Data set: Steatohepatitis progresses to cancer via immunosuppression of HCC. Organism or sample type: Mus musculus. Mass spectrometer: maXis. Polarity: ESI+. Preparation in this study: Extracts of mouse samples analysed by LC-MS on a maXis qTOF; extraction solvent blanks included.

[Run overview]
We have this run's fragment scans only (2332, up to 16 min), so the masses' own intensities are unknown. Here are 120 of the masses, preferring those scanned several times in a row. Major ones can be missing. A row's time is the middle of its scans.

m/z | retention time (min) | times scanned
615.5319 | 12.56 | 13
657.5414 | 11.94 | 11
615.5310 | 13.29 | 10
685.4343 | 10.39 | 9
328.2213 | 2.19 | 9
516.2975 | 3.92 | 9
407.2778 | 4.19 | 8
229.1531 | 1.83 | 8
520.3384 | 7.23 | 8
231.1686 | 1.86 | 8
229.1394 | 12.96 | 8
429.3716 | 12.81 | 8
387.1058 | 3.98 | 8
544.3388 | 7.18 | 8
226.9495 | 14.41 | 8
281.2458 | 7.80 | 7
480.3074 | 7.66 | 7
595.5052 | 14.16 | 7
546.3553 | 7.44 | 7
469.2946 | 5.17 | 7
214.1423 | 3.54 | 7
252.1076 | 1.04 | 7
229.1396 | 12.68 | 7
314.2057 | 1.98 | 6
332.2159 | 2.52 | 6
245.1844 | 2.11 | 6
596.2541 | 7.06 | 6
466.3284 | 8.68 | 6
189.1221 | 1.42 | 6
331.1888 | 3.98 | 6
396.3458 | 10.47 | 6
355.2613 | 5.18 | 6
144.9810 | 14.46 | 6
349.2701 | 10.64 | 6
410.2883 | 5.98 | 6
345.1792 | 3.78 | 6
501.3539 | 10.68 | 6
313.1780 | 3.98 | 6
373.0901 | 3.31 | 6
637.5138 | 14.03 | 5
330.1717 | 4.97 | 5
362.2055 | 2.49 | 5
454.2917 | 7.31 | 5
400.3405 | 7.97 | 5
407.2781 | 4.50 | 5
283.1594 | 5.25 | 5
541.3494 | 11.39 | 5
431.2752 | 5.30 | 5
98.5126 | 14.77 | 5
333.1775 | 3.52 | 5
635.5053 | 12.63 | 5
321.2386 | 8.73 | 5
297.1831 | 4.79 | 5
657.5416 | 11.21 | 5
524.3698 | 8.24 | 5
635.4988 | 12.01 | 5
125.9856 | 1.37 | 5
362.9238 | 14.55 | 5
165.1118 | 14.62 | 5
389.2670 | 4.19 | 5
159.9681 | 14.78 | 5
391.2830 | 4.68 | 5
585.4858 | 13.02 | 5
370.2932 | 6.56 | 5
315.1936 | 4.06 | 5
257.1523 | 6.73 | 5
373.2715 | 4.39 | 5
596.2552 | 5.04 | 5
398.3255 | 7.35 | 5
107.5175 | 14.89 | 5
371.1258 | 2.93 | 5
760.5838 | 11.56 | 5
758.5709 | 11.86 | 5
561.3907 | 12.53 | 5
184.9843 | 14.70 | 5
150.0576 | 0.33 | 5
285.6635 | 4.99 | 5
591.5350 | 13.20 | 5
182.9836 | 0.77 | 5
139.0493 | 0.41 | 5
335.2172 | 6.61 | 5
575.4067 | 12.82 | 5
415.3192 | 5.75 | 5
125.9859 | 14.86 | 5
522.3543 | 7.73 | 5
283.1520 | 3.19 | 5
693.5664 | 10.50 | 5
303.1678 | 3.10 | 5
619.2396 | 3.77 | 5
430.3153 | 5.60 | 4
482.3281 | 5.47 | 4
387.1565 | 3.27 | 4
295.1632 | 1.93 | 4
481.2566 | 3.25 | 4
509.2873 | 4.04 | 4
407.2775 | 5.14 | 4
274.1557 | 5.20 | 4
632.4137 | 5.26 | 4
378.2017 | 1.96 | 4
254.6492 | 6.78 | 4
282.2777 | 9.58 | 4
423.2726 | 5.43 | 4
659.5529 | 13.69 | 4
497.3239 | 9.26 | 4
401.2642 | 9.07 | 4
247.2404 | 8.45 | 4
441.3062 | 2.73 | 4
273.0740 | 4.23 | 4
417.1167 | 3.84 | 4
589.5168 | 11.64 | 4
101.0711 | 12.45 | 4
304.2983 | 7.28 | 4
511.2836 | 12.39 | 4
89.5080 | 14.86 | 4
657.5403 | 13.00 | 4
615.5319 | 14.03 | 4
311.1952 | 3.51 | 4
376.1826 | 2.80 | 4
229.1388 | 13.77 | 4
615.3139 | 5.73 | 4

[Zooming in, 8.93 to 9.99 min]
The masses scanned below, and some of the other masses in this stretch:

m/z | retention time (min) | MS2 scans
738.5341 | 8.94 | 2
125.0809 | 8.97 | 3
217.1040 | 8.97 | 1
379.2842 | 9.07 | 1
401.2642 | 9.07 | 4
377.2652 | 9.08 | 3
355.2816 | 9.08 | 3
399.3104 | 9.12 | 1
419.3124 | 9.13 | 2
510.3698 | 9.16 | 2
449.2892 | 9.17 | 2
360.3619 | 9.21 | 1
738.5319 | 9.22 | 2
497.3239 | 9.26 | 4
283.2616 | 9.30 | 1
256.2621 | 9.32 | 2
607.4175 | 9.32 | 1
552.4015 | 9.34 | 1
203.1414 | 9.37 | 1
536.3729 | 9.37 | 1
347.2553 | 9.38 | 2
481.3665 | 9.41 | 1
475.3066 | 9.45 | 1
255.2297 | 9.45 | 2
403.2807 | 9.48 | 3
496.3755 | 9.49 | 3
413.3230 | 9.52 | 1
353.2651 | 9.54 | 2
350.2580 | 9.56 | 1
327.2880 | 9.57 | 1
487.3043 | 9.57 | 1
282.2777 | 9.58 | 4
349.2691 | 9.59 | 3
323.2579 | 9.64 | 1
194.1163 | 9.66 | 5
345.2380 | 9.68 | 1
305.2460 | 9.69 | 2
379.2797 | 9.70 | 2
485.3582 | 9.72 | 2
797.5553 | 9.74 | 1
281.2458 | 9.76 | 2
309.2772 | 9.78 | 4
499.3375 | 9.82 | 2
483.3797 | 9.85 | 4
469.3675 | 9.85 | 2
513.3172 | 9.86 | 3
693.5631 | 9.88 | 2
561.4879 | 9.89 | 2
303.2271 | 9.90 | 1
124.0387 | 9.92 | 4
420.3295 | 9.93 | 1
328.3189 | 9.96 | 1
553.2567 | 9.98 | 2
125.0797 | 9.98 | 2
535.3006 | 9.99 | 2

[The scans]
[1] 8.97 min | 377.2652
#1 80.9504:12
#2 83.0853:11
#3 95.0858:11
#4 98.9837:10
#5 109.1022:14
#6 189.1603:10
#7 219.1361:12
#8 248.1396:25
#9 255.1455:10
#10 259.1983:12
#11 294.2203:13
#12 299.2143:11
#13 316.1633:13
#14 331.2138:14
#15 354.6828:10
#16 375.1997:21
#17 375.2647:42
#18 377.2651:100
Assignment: By mass alone: 95.0858 C7H11+, 83.0853 C6H11+. No confident formula. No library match.

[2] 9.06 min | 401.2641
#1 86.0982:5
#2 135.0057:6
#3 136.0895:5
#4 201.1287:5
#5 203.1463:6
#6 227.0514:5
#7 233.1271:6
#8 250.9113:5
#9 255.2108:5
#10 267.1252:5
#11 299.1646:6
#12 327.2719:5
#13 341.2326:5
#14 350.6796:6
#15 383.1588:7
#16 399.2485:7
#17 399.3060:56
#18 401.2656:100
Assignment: Tentative composition C23H38NaO4+. A better scan would help confirm this.

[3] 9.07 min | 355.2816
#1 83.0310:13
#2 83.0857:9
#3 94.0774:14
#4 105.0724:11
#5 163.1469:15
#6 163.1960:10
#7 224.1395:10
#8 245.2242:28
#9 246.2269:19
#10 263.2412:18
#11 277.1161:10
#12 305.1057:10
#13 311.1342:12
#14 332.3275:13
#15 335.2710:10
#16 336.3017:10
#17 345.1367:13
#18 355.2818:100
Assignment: Composition C21H39O4+; not identified further. A better scan would help confirm this.

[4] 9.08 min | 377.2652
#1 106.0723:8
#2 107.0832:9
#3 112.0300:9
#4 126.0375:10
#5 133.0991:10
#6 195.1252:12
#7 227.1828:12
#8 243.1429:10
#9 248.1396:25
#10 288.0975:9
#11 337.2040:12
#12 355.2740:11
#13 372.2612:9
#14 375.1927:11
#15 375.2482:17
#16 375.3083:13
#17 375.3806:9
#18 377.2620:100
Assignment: No confident formula. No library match.

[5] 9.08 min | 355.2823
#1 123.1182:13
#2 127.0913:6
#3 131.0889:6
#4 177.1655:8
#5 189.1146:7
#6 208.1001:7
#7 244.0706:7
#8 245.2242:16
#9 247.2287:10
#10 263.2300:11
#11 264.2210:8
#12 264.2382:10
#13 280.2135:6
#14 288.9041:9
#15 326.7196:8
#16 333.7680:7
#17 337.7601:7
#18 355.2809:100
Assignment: Tentative composition C21H39O4+.

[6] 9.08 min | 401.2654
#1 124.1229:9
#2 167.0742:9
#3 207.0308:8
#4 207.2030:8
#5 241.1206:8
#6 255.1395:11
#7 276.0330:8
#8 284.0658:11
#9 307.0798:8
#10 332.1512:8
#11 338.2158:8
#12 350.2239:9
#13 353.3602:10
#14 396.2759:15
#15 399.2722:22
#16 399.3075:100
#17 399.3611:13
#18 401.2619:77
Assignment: Tentative composition C23H38NaO4+. A better scan would help confirm this. Much of the strong signal is not assigned to this ion.

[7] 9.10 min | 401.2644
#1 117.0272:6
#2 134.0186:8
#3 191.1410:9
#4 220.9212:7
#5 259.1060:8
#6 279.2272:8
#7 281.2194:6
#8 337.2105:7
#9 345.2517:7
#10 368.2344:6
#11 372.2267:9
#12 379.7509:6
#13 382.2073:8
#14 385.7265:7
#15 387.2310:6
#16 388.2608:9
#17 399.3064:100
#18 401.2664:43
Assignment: Tentative composition C23H38NaO4+. A better scan would help confirm this.

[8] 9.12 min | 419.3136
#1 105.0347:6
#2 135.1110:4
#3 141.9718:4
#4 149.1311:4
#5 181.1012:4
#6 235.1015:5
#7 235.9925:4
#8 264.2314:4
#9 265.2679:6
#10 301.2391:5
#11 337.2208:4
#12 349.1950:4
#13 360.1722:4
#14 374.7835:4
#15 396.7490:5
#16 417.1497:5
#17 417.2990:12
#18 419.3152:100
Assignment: Tentative composition C26H43O4+. A better scan would help confirm this.

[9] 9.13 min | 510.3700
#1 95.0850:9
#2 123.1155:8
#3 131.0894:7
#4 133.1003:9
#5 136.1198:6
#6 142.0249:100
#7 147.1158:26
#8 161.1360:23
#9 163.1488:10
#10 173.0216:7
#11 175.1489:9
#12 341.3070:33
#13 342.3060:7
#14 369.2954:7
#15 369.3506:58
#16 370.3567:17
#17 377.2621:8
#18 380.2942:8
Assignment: [M+H]+ of C29H52NO4P; a weak lead is CC(C)CCCC(C)C1CCC2C3CC=C4CC(OP(=O)(O)OCCN)CCC4(C)C3CCC12C or something close to it. Likely class: Steroids and steroid derivatives.
Peak formulas, by exact mass:
- 95.0850 C7H11+
- 123.1155 C9H15+
- 133.1003 C10H13+
- 142.0249 C2H9NO4P+
- 147.1158 C11H15+
- 369.3506 C27H45+
- 380.2942 C26H38NO+
Chance of each structure for C29H52NO4P [M+H]+:
- CC(C)CCCC(C)C1CCC2C3CC=C4CC(OP(=O)(O)OCCN)CCC4(C)C3CCC12C: 0.14
- other: 0.86

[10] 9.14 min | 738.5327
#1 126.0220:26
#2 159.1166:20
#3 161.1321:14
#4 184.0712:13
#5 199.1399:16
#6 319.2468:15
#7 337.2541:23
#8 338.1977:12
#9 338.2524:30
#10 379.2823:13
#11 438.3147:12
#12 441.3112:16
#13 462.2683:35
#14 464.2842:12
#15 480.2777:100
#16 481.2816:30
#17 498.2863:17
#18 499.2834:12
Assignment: By mass alone: 161.1321 C12H17+, 159.1166 C12H15+. No confident formula. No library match.

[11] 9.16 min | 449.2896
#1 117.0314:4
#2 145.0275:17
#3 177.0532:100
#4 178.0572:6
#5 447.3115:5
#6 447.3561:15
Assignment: Tentative composition C26H41O6+. Likely class: Cinnamic acids and derivatives.
Peak formulas, by exact mass:
- 145.0275 C9H5O2+
- 177.0532 C10H9O3+
Chance of each structure for C26H40O6 [M+H]+:
- 16-feruloyloxypalmitic acid, COc1cc(C=CC(=O)OCCCCCCCCCCCCCCCC(=O)O)ccc1O: 0.38
- other: 0.62

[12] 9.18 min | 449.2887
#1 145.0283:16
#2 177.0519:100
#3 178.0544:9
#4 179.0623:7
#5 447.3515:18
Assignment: Likely formula C26H40O6 ([M+H]+, ion C26H41O6+). Much of the strong signal is not assigned to this ion.

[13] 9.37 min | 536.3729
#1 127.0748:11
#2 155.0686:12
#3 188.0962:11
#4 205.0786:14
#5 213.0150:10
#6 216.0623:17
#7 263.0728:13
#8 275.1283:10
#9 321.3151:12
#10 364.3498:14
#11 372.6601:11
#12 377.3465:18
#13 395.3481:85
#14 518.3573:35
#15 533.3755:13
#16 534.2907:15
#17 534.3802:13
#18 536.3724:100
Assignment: Tentative composition C27H55NO7P+. A better scan would help confirm this.
Peak formulas, by exact mass:
- 127.0748 C7H11O2+
- 155.0686 C8H11O3+
- 213.0150 C5H10O7P+
- 216.0623 C5H15NO6P+
- 321.3151 C22H41O+
- 395.3481 C25H47O3+
- 518.3573 C27H53NO6P+ (loss of H2O)
- 536.3724 C27H55NO7P+ precursor

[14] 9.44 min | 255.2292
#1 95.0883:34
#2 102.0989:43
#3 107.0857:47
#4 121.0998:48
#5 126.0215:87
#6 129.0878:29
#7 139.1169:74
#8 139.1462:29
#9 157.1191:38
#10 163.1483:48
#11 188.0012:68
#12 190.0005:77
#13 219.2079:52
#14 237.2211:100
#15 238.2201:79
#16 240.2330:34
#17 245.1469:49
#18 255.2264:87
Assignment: Precursor loses 2 H2O to 219.2079. By mass alone: 139.1462 C10H19+. No confident formula. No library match.

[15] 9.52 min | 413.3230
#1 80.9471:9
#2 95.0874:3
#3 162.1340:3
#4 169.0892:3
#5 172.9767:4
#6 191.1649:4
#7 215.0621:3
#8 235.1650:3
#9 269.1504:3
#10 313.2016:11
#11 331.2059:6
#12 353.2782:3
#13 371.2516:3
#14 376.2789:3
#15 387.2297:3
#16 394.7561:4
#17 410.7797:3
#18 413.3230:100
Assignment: Tentative composition C22H46NaO5+. Another ion of the same compound would help confirm this.

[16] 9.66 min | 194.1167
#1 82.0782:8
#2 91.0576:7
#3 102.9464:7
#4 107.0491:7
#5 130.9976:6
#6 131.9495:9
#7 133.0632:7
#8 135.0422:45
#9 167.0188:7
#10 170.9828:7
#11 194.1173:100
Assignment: Composition C11H16NO2+; not identified further.
Peak formulas, by exact mass:
- 107.0491 C7H7O+ (loss of C4H9NO)
- 133.0632 C9H9O+ (loss of C2H7NO)
- 135.0422 C8H7O2+ (loss of C3H9N)
- 194.1173 C11H16NO2+ precursor

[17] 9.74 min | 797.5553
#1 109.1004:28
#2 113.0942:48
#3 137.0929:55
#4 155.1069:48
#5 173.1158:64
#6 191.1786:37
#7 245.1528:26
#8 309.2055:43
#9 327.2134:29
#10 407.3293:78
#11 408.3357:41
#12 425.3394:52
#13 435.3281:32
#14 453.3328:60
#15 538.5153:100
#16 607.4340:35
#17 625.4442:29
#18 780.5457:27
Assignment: By mass alone: 155.1069 C9H15O2+, 109.1004 C8H13+. No confident formula. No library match.

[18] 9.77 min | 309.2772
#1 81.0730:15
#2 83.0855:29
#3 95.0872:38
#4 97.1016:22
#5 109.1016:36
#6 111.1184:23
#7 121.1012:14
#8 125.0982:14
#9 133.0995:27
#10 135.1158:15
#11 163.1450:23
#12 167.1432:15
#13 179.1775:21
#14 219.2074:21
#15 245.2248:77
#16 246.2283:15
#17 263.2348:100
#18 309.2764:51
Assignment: Likely formula C20H36O2 ([M+H]+, ion C20H37O2+). Likely class: Fatty Acyls.
Peak formulas, by exact mass:
- 83.0855 C6H11+
- 97.1016 C7H13+
- 109.1016 C8H13+
- 121.1012 C9H13+
- 133.0995 C10H13+
- 135.1158 C10H15+
- 167.1432 C11H19O+
- 179.1775 C13H23+
- 245.2248 C18H29+
- 263.2348 C18H31O+ (loss of C2H6O)
- 309.2764 C20H37O2+ precursor

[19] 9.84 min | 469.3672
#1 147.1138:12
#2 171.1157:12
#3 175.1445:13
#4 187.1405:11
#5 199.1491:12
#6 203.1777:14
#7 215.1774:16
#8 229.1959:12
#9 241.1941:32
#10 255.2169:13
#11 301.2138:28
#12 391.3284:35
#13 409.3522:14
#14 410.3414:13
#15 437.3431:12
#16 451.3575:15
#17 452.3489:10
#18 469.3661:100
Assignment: Tentative composition C31H49O3+.

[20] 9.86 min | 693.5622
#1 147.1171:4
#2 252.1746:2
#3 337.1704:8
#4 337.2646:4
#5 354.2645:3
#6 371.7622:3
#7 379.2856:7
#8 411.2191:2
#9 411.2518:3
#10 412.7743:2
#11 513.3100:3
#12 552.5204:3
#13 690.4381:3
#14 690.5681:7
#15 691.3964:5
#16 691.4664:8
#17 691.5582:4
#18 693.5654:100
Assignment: By mass alone: 147.1171 C11H15+. No confident formula. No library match.

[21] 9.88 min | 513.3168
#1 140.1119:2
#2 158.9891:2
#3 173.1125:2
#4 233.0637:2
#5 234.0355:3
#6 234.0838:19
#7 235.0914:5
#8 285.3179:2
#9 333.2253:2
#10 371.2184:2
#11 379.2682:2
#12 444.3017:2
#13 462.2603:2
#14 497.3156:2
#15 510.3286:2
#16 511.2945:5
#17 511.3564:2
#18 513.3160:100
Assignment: Tentative composition C29H46NaO6+. A better scan would help confirm this.
Peak formulas, by exact mass:
- 158.9891 C3H4NaO6+
- 235.0914 C11H16NaO4+
- 333.2253 C17H33O6+
- 513.3160 C29H46NaO6+ precursor

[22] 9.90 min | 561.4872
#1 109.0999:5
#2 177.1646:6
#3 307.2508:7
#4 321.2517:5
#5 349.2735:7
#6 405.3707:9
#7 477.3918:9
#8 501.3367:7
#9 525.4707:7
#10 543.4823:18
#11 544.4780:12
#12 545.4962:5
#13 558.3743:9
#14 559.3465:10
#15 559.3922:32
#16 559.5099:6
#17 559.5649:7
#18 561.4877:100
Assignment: Tentative composition C36H65O4+. A better scan would help confirm this.

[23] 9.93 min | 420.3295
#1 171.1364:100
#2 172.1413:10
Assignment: [M+NH4]+ of C22H42O6, probably Triethylene glycol bis(2-ethylhexanoate), CCCCC(CC)C(=O)OCCOCCOCCOC(=O)C(CC)CCCC.
Peak formulas, by exact mass:
- 171.1364 C10H19O2+ (*CCOC(=O)C(CC)CCCC)
Chance of each structure for C22H42O6 [M+NH4]+:
- Triethylene glycol bis(2-ethylhexanoate), CCCCC(CC)C(=O)OCCOCCOCCOC(=O)C(CC)CCCC: 0.77
- other: 0.23

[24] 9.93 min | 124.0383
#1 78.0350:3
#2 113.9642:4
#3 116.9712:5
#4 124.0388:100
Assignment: Composition C6H6NO2+; not identified further.

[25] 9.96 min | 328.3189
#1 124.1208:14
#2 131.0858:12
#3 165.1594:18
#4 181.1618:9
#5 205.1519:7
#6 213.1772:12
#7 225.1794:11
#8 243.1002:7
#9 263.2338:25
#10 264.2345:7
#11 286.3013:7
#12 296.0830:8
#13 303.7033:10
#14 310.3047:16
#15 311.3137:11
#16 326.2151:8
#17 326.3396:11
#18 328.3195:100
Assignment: Tentative composition C20H42NO2+.

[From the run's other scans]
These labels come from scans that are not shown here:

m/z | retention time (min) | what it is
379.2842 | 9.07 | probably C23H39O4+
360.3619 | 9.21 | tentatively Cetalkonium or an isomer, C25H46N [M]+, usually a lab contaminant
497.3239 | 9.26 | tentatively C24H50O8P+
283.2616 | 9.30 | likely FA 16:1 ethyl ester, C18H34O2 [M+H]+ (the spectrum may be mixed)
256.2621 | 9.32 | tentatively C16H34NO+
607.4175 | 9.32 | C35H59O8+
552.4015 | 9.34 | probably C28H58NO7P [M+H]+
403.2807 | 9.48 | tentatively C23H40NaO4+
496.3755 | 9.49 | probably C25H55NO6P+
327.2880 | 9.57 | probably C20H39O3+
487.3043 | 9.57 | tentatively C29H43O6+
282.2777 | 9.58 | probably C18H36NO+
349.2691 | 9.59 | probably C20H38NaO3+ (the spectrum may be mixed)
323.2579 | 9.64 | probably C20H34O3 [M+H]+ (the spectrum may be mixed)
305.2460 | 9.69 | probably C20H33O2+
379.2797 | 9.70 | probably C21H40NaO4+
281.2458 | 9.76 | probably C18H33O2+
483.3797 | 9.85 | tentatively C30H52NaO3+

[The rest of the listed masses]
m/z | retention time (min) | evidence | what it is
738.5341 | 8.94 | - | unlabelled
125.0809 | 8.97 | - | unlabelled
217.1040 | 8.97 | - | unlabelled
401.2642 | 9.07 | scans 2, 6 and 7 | tentatively C23H38NaO4+
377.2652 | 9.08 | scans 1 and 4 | unlabelled
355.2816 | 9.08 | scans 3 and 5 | probably C21H39O4+
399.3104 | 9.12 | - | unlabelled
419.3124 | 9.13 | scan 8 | tentatively C26H43O4+
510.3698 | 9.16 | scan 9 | tentatively CC(C)CCCC(C)C1CCC2C3CC=C4CC(OP(=O)(O)OCCN)CCC4(C)C3CCC12C or an isomer, C29H52NO4P [M+H]+
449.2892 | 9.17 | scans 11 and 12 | probably C26H40O6 [M+H]+ (the spectrum may be mixed)
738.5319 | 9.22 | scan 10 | unlabelled
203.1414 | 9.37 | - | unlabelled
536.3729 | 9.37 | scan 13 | tentatively C27H55NO7P+
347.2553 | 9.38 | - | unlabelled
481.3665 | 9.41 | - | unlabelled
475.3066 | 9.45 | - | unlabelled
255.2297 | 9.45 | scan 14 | unlabelled
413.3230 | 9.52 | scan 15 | tentatively C22H46NaO5+
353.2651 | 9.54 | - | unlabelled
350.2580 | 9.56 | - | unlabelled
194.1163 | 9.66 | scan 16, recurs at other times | C11H16NO2+ (perhaps background, or a peak's tail)
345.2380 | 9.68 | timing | probably [M+Na]+ of the molecule that gives 323.2579 (C20H34O3)
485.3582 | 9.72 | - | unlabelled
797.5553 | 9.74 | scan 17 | unlabelled
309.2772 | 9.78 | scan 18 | probably C20H36O2 [M+H]+
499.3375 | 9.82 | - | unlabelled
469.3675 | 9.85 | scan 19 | tentatively C31H49O3+
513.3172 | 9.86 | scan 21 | tentatively C29H46NaO6+
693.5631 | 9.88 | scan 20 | unlabelled
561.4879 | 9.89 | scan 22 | tentatively C36H65O4+
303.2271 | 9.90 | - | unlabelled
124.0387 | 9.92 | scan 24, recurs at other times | probably C6H6NO2+ (perhaps background, or a peak's tail)
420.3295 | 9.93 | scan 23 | likely Triethylene glycol bis(2-ethylhexanoate), C22H42O6 [M+NH4]+, usually a lab contaminant
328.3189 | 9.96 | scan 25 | tentatively C20H42NO2+
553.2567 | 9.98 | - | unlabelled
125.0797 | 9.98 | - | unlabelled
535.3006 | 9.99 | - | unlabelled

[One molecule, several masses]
- At 9.64 min, 2 masses probably come from one molecule, C20H34O3: 323.2579 [M+H]+ and 345.2380 [M+Na]+.